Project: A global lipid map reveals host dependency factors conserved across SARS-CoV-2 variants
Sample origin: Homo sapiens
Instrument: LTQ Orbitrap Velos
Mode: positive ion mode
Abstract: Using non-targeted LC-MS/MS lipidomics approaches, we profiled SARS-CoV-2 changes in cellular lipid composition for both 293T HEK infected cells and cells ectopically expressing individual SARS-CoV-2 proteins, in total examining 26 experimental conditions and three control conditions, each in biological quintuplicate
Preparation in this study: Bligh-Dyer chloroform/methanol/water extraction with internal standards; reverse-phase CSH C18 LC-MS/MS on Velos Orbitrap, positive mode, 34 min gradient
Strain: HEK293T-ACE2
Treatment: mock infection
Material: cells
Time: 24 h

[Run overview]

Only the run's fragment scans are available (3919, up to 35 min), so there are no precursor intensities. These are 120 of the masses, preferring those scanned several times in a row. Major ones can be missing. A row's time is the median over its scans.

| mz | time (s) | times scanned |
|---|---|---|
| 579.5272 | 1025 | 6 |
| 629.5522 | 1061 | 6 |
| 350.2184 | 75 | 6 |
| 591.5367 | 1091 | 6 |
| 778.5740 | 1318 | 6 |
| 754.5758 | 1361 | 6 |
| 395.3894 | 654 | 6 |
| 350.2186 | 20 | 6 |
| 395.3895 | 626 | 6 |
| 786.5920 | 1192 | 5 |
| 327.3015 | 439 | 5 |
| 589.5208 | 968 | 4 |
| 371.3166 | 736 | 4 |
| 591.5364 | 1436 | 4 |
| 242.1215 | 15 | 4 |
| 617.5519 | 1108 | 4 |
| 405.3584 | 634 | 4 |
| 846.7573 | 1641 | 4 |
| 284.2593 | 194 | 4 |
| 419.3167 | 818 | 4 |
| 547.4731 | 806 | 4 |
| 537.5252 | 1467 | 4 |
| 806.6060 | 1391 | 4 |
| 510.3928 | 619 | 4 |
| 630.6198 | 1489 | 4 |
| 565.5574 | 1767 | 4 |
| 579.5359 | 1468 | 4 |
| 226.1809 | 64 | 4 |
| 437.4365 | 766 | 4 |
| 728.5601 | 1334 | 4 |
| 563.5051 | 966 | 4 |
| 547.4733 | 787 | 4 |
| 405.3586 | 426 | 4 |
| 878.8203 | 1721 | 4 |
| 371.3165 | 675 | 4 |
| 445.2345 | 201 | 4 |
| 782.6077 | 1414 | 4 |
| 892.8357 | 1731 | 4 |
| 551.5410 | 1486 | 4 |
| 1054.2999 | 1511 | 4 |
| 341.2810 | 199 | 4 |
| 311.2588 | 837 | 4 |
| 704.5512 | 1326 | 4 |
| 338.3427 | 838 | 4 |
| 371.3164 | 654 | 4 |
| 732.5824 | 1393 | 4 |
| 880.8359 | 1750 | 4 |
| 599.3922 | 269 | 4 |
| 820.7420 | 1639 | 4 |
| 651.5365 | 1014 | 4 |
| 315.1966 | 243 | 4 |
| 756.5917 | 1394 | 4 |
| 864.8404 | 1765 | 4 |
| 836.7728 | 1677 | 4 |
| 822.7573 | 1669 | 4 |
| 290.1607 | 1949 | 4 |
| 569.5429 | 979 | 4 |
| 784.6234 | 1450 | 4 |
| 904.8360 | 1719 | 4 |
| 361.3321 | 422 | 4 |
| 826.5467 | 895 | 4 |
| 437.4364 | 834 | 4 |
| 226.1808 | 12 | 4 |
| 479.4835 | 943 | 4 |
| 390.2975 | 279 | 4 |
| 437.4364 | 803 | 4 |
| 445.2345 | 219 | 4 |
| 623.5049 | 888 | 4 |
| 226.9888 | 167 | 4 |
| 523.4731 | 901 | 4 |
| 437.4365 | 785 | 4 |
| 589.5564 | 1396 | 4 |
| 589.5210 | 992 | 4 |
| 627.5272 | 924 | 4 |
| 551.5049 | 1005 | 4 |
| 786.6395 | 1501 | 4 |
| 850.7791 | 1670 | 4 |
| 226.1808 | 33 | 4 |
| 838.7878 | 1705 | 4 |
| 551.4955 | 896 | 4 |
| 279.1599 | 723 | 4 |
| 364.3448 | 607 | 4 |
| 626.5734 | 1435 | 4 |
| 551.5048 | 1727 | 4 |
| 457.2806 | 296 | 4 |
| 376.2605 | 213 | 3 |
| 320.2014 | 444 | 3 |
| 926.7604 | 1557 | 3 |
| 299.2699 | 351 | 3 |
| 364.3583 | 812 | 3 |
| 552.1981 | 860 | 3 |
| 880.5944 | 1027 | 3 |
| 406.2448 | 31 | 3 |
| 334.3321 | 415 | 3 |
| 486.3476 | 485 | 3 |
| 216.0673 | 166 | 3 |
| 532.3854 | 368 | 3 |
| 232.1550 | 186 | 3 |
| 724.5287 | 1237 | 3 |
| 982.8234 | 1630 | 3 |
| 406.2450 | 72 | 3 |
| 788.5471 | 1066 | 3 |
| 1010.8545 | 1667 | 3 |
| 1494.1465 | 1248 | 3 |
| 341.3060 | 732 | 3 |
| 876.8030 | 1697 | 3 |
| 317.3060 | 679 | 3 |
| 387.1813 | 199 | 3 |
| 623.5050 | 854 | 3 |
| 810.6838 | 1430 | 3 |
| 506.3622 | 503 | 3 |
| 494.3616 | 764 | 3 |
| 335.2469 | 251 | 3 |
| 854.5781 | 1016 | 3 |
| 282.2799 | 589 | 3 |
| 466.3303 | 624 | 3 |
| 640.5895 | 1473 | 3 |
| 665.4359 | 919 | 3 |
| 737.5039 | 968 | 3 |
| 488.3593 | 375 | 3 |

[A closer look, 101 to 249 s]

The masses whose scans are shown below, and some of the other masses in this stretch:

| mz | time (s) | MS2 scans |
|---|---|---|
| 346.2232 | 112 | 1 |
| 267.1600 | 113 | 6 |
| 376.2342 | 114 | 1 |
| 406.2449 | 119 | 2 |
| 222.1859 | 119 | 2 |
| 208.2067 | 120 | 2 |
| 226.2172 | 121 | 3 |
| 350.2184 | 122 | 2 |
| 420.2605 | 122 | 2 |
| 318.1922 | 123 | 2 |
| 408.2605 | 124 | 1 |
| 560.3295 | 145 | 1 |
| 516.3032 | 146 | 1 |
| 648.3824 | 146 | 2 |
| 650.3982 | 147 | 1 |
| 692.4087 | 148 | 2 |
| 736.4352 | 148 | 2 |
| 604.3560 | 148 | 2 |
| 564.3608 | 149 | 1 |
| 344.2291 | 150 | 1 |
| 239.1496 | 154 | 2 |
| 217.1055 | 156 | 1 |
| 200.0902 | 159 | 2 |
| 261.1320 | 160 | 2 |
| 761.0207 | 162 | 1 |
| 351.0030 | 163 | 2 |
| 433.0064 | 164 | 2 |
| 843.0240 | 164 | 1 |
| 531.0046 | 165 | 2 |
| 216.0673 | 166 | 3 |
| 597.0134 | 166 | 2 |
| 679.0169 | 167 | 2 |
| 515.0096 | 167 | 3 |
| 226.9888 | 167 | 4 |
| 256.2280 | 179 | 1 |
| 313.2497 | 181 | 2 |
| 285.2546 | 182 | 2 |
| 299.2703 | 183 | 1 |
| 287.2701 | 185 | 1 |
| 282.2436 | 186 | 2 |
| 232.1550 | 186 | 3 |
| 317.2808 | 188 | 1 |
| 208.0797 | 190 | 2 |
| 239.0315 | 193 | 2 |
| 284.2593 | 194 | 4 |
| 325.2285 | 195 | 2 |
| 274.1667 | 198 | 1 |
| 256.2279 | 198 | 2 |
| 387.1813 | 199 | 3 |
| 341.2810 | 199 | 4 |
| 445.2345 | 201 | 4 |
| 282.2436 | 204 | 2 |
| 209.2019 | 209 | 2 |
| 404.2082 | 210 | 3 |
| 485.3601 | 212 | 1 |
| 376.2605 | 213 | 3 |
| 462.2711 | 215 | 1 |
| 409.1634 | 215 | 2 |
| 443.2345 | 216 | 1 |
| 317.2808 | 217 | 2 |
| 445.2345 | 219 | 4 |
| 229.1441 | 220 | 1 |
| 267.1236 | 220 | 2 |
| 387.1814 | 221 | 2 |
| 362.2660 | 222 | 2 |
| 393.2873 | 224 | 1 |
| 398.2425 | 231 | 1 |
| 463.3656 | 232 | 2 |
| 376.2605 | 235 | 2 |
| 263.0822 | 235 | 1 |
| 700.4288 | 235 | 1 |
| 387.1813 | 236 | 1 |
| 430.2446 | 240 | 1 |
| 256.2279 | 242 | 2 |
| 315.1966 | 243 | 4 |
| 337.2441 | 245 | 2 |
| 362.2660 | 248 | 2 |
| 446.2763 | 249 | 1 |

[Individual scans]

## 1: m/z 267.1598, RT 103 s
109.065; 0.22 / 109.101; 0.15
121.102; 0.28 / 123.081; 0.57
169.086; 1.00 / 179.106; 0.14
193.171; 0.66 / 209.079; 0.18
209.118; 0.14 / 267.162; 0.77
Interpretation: Ion C15H23O4+, likely [M+H]+ of C15H22O4; structure open.
Peak assignments: 109.065: C7H9O+ | 109.101: C8H13+ | 121.102: C9H13+ | 123.081: C8H11O+ | 169.086: C9H13O3+ (loss of C6H10O) | 209.118: C12H17O3+ (loss of C3H6O) | 267.162: precursor

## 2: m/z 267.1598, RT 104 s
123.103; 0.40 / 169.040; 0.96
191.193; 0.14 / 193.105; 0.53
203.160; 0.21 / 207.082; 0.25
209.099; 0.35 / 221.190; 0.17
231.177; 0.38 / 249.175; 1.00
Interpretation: Ion formula C15H23O4+; adduct and structure open. A better scan would help confirm this. Much of the strong signal is not assigned to this ion.

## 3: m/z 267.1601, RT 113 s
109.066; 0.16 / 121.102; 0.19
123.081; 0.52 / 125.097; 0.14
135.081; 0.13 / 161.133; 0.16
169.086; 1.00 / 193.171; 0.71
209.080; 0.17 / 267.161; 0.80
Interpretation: Ion C15H23O4+, likely [M+H]+ of C15H22O4; structure open.
Peak assignments: 109.066: C7H9O+ | 121.102: C9H13+ | 123.081: C8H11O+ | 125.097: C8H13O+ | 135.081: C9H11O+ | 161.133: C12H17+ | 169.086: C9H13O3+ (loss of C6H10O) | 267.161: precursor

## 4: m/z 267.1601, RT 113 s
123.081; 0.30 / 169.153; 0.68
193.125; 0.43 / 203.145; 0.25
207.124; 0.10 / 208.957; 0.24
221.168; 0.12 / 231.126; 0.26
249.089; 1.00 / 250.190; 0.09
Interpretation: Ion formula probably C15H23O4+. Much of the strong signal is not assigned to this ion.

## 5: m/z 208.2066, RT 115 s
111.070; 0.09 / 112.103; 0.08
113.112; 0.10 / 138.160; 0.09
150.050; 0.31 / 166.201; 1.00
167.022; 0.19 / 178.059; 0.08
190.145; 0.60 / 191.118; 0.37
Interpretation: Ion formula probably C14H26N+. Much of the strong signal is not assigned to this ion.

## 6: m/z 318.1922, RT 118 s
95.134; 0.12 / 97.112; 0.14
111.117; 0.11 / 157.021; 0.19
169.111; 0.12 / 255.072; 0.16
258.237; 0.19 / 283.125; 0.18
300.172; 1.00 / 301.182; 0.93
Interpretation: By mass alone: 111.117 C8H15+. No formula scored well. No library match.

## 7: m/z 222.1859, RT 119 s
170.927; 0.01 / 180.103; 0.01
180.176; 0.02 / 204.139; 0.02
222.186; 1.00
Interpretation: Ion C14H24NO+, likely [M+H]+ of C14H23NO; structure open.

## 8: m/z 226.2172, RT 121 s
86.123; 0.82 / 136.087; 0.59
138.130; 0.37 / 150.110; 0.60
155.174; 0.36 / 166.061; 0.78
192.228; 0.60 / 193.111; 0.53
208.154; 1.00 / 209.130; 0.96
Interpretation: Ion formula probably C14H28NO+. A better scan would help confirm this. Much of the strong signal is not assigned to this ion.

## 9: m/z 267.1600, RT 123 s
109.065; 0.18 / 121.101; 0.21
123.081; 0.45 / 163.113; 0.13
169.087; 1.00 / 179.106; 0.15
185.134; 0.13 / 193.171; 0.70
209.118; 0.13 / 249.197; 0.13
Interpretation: Ion C15H23O4+, likely [M+H]+ of C15H22O4; structure open.
Peak assignments: 109.065: C7H9O+ | 121.101: C9H13+ | 123.081: C8H11O+ | 163.113: C11H15O+ | 169.087: C9H13O3+ (loss of C6H10O) | 209.118: C12H17O3+ (loss of C3H6O)

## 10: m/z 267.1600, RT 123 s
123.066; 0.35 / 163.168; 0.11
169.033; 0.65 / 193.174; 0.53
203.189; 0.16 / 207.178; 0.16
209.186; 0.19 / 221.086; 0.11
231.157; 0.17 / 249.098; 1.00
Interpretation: Ion formula probably C15H23O4+. Much of the strong signal is not assigned to this ion.

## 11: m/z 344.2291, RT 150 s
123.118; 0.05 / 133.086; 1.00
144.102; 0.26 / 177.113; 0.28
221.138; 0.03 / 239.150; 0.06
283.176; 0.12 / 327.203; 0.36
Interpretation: Ion formula C14H34NO8+; adduct and structure open. Class: Organooxygen compounds.
Peak assignments: 123.118: C9H15+ | 133.086: C6H13O3+ | 177.113: C8H17O4+ | 239.150: C10H23O6+ | 283.176: C12H27O7+ (loss of C2H7NO) | 327.203: C14H31O8+ (loss of NH3)

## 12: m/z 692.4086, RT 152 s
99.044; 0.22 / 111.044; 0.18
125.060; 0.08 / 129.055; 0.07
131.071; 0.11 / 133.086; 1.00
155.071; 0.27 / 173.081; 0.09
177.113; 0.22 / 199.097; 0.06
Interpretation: Ion formula probably C30H62NO16+.
Peak assignments: 99.044: C5H7O2+ | 111.044: C6H7O2+ | 125.060: C7H9O2+ | 129.055: C6H9O3+ | 131.071: C6H11O3+ | 133.086: C6H13O3+ | 155.071: C8H11O3+ | 173.081: C8H13O4+ | 177.113: C8H17O4+ | 199.097: C10H15O4+

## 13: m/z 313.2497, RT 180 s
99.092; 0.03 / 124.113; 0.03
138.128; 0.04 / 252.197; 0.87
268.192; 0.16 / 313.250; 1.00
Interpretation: Best formula C17H32N2O3 as [M+H]+; not identified further.
Peak assignments: 138.128: C9H16N+ | 252.197: C15H26NO2+ (loss of C2H7NO) | 268.192: C15H26NO3+ (loss of C2H7N) | 313.250: precursor

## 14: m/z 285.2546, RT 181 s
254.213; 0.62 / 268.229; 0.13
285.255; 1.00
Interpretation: Ion formula C16H33N2O2+; adduct and structure open.
Peak assignments: 254.213: C15H28NO2+ (loss of CH5N) | 268.229: C16H30NO2+ (loss of NH3) | 285.255: precursor

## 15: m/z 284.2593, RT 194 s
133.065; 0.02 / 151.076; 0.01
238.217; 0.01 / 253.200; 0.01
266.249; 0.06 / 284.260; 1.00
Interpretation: Ion formula C17H34NO2+; adduct and structure open.
Structure candidates for C17H33NO2 [M+H]+, most likely first: Prosafrinine, CCC(=O)CCCCCCCCC1CCC(O)C(C)N1 (0.06) | C=CCCCCCCCCCNCCCCCC(=O)O (in silico) (0.06) | CC(=O)CCCCCCCCCC1CCC(O)C(C)N1 (in silico) (0.03) | something else (0.85)
Peak assignments: 238.217: C15H28NO+ (loss of C2H6O) | 266.249: C17H32NO+ (loss of H2O) | 284.260: precursor

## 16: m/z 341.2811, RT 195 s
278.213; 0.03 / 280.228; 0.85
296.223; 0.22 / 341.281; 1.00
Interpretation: Ion formula probably C19H37N2O3+.
Peak assignments: 280.228: C17H30NO2+ (loss of C2H7NO) | 296.223: C17H30NO3+ (loss of C2H7N) | 341.281: precursor

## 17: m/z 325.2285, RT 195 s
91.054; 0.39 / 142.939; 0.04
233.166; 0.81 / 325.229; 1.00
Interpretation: Ion formula C21H29N2O+; adduct and structure open.
Peak assignments: 91.054: C7H7+ | 233.166: C14H21N2O+ (loss of C7H8) | 325.229: precursor

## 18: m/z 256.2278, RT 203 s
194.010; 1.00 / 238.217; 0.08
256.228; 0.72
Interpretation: Ion formula C15H30NO2+; adduct and structure open. A better scan would help confirm this.

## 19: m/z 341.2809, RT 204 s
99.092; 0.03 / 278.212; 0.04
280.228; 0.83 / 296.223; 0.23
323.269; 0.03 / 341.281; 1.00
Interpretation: Ion formula probably C19H37N2O3+.
Peak assignments: 278.212: C17H28NO2+ | 280.228: C17H30NO2+ (loss of C2H7NO) | 296.223: C17H30NO3+ (loss of C2H7N) | 341.281: precursor

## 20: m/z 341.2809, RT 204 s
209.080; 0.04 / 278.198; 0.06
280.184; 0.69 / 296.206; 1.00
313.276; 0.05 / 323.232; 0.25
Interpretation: Ion formula probably C19H37N2O3+. A better scan would help confirm this. Much of the strong signal is not assigned to this ion.

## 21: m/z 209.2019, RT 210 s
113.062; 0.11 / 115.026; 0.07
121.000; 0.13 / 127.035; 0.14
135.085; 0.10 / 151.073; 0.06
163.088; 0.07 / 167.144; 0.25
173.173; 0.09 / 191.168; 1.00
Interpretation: Ion formula probably C13H25N2+. A better scan would help confirm this.
Peak assignments: 191.168: C13H21N+•

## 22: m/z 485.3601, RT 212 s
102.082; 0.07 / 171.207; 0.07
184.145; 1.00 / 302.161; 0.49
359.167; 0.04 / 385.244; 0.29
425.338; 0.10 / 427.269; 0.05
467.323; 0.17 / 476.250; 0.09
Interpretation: Ion formula probably C26H49N2O6+. A better scan would help confirm this.

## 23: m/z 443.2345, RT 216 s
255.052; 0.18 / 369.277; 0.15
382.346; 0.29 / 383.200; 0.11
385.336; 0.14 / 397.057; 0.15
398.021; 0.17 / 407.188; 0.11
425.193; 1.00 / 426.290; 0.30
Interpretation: Ion formula probably C28H31N2O3+. Much of the strong signal is not assigned to this ion.

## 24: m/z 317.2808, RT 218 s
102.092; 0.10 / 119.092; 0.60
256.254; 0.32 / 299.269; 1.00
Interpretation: Ion formula C17H37N2O3+; adduct and structure open. A better scan would help confirm this.

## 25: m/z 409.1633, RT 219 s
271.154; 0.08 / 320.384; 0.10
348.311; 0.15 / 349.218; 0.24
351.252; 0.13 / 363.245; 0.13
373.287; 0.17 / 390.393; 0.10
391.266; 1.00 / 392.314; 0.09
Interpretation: Ion formula probably C22H26NaO6+. Much of the strong signal is not assigned to this ion.

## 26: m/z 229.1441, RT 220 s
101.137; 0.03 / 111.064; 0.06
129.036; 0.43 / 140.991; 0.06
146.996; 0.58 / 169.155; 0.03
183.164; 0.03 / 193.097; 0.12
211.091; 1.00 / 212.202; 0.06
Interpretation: Ion formula C12H21O4+; adduct and structure open. A better scan would help confirm this. Much of the strong signal is not assigned to this ion.

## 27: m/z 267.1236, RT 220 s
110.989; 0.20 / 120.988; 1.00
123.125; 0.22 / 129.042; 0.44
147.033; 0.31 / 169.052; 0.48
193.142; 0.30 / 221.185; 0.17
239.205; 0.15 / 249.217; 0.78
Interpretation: Ion formula probably C14H19O5+. A better scan would help confirm this. Much of the strong signal is not assigned to this ion.

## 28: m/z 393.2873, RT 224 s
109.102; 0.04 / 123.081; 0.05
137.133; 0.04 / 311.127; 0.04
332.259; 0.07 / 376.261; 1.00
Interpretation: Ion formula probably C21H37N4O3+.
Peak assignments: 123.081: C8H11O+ | 137.133: C10H17+ | 376.261: C21H34N3O3+ (loss of NH3)

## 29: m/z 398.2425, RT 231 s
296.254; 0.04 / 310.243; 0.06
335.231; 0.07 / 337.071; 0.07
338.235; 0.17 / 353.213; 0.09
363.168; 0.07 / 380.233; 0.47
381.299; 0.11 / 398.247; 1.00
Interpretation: Mass differences fit H2O to 380.233. Tentative formulas, best first: C21H33N3NaO3+, score 0.08. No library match.

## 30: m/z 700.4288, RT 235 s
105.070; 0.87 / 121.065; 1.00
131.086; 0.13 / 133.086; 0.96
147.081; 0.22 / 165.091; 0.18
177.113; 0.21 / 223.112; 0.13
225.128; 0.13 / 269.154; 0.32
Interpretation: Ion C36H62NO12+, likely [M+NH4]+ of C36H58O12; structure open.
Peak assignments: 105.070: C8H9+ | 121.065: C8H9O+ | 131.086: C10H11+ | 133.086: C6H13O3+ | 147.081: C10H11O+ | 165.091: C10H13O2+ | 177.113: C8H17O4+ | 223.112: C16H15O+ | 225.128: C16H17O+ | 269.154: C18H21O2+

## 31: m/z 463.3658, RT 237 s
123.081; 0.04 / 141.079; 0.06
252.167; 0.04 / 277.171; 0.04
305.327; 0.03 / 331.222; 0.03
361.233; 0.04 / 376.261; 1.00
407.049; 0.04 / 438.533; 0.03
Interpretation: Tentative formulas, best first: C26H47N4O3+, score 0.11. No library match.

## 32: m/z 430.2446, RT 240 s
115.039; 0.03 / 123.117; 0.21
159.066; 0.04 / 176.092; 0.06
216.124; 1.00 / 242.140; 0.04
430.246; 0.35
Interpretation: Ion formula C21H36NO8+; adduct and structure open. Class: Carboxylic acids and derivatives.
Peak assignments: 123.117: C9H15+ | 176.092: C7H14NO4+ | 216.124: C10H18NO4+ | 430.246: precursor

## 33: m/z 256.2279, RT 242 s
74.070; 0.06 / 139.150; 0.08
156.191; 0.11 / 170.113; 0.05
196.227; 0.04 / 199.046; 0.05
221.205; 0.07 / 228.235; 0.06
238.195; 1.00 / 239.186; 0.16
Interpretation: Ion formula probably C15H30NO2+.
Structure candidates for C15H26O2 [M+NH4]+, most likely first: (1,7,7-trimethyl-2-bicyclo[2.2.1]heptanyl) pentanoate, CCCCC(=O)OC1CC2CCC1(C)C2(C)C (0.07) | CC(C)CC(=O)OC1CC2CCC1(C)C2(C)C (0.04) | Linalyl isovalerate, C=CC(C)(CCC=C(C)C)OC(=O)CC(C)C (0.04) | something else (0.85)

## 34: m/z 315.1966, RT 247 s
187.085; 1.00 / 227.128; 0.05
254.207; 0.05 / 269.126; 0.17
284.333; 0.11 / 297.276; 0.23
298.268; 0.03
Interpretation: Ion formula C20H27O3+; adduct and structure open. A better scan would help confirm this. Much of the strong signal is not assigned to this ion.

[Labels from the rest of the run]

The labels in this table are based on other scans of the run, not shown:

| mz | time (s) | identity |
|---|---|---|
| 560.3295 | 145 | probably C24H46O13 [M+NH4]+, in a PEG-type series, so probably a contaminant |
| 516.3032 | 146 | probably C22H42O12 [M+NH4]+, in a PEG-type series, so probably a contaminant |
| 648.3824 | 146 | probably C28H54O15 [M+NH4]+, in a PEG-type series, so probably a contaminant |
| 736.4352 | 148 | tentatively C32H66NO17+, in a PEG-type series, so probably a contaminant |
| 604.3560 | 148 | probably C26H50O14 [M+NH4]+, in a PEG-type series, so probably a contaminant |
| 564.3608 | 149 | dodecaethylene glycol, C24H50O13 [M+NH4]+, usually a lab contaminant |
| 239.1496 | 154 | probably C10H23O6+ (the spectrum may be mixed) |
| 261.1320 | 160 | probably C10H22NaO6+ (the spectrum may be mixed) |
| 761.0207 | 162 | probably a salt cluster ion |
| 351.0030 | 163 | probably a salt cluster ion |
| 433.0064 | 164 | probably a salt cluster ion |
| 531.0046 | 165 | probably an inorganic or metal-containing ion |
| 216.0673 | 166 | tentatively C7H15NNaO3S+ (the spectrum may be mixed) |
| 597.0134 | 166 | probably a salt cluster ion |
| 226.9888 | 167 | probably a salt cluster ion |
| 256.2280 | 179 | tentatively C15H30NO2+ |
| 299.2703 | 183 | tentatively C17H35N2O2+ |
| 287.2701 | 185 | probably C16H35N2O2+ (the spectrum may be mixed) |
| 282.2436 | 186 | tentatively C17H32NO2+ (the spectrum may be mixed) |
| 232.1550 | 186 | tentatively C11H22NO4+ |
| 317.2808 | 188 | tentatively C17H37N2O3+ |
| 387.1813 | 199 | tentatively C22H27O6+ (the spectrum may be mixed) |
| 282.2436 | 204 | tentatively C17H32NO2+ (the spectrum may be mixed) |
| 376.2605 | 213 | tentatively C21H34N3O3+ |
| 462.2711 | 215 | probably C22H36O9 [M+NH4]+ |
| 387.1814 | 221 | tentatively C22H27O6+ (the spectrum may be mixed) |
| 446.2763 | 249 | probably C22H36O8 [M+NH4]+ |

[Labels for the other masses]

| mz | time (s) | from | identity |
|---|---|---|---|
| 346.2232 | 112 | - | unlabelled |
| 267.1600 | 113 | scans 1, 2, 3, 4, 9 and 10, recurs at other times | probably C15H22O4 [M+H]+ (perhaps background, or a peak's tail) |
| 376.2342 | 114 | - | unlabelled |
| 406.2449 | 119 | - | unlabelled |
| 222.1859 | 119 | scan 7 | probably C14H23NO [M+H]+ |
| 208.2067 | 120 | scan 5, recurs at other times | tentatively C14H26N+ (the spectrum may be mixed) (perhaps background, or a peak's tail) |
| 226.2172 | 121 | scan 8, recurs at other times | tentatively C14H28NO+ (the spectrum may be mixed) (perhaps background, or a peak's tail) |
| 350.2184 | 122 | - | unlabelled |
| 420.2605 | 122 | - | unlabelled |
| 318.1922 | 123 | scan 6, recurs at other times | unlabelled (perhaps background, or a peak's tail) |
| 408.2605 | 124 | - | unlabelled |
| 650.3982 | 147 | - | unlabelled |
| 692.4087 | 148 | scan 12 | tentatively C30H62NO16+, in a PEG-type series, so probably a contaminant |
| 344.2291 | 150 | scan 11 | C14H34NO8+ |
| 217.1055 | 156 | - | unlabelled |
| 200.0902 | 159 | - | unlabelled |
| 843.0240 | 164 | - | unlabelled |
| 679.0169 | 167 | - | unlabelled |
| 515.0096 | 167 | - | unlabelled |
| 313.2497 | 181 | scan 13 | probably C17H32N2O3 [M+H]+ |
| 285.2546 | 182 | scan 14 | C16H33N2O2+ |
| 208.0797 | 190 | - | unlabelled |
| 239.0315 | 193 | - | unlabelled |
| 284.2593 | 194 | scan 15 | C17H34NO2+ |
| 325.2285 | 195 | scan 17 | C21H29N2O+ |
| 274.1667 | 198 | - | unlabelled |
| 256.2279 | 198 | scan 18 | probably C15H30NO2+ |
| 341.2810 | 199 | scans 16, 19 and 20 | tentatively C19H37N2O3+ |
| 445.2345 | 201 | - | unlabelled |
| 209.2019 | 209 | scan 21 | tentatively C13H25N2+ |
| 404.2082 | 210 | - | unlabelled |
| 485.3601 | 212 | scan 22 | tentatively C26H49N2O6+ |
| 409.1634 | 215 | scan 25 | tentatively C22H26NaO6+ (the spectrum may be mixed) |
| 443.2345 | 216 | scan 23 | tentatively C28H31N2O3+ (the spectrum may be mixed) |
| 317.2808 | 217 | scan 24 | probably C17H37N2O3+ |
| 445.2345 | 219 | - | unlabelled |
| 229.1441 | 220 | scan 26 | probably C12H21O4+ (the spectrum may be mixed) |
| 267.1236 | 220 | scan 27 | tentatively C14H19O5+ (the spectrum may be mixed) |
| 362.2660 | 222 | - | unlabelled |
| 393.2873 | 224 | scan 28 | tentatively C21H37N4O3+ |
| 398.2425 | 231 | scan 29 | unlabelled |
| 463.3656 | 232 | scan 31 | unlabelled |
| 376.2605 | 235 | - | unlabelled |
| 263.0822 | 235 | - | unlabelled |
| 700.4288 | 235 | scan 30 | probably C36H58O12 [M+NH4]+ |
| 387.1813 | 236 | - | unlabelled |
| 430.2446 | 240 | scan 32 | C21H36NO8+ |
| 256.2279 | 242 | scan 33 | tentatively C15H30NO2+ |
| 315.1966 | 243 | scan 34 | probably C20H27O3+ (the spectrum may be mixed) |
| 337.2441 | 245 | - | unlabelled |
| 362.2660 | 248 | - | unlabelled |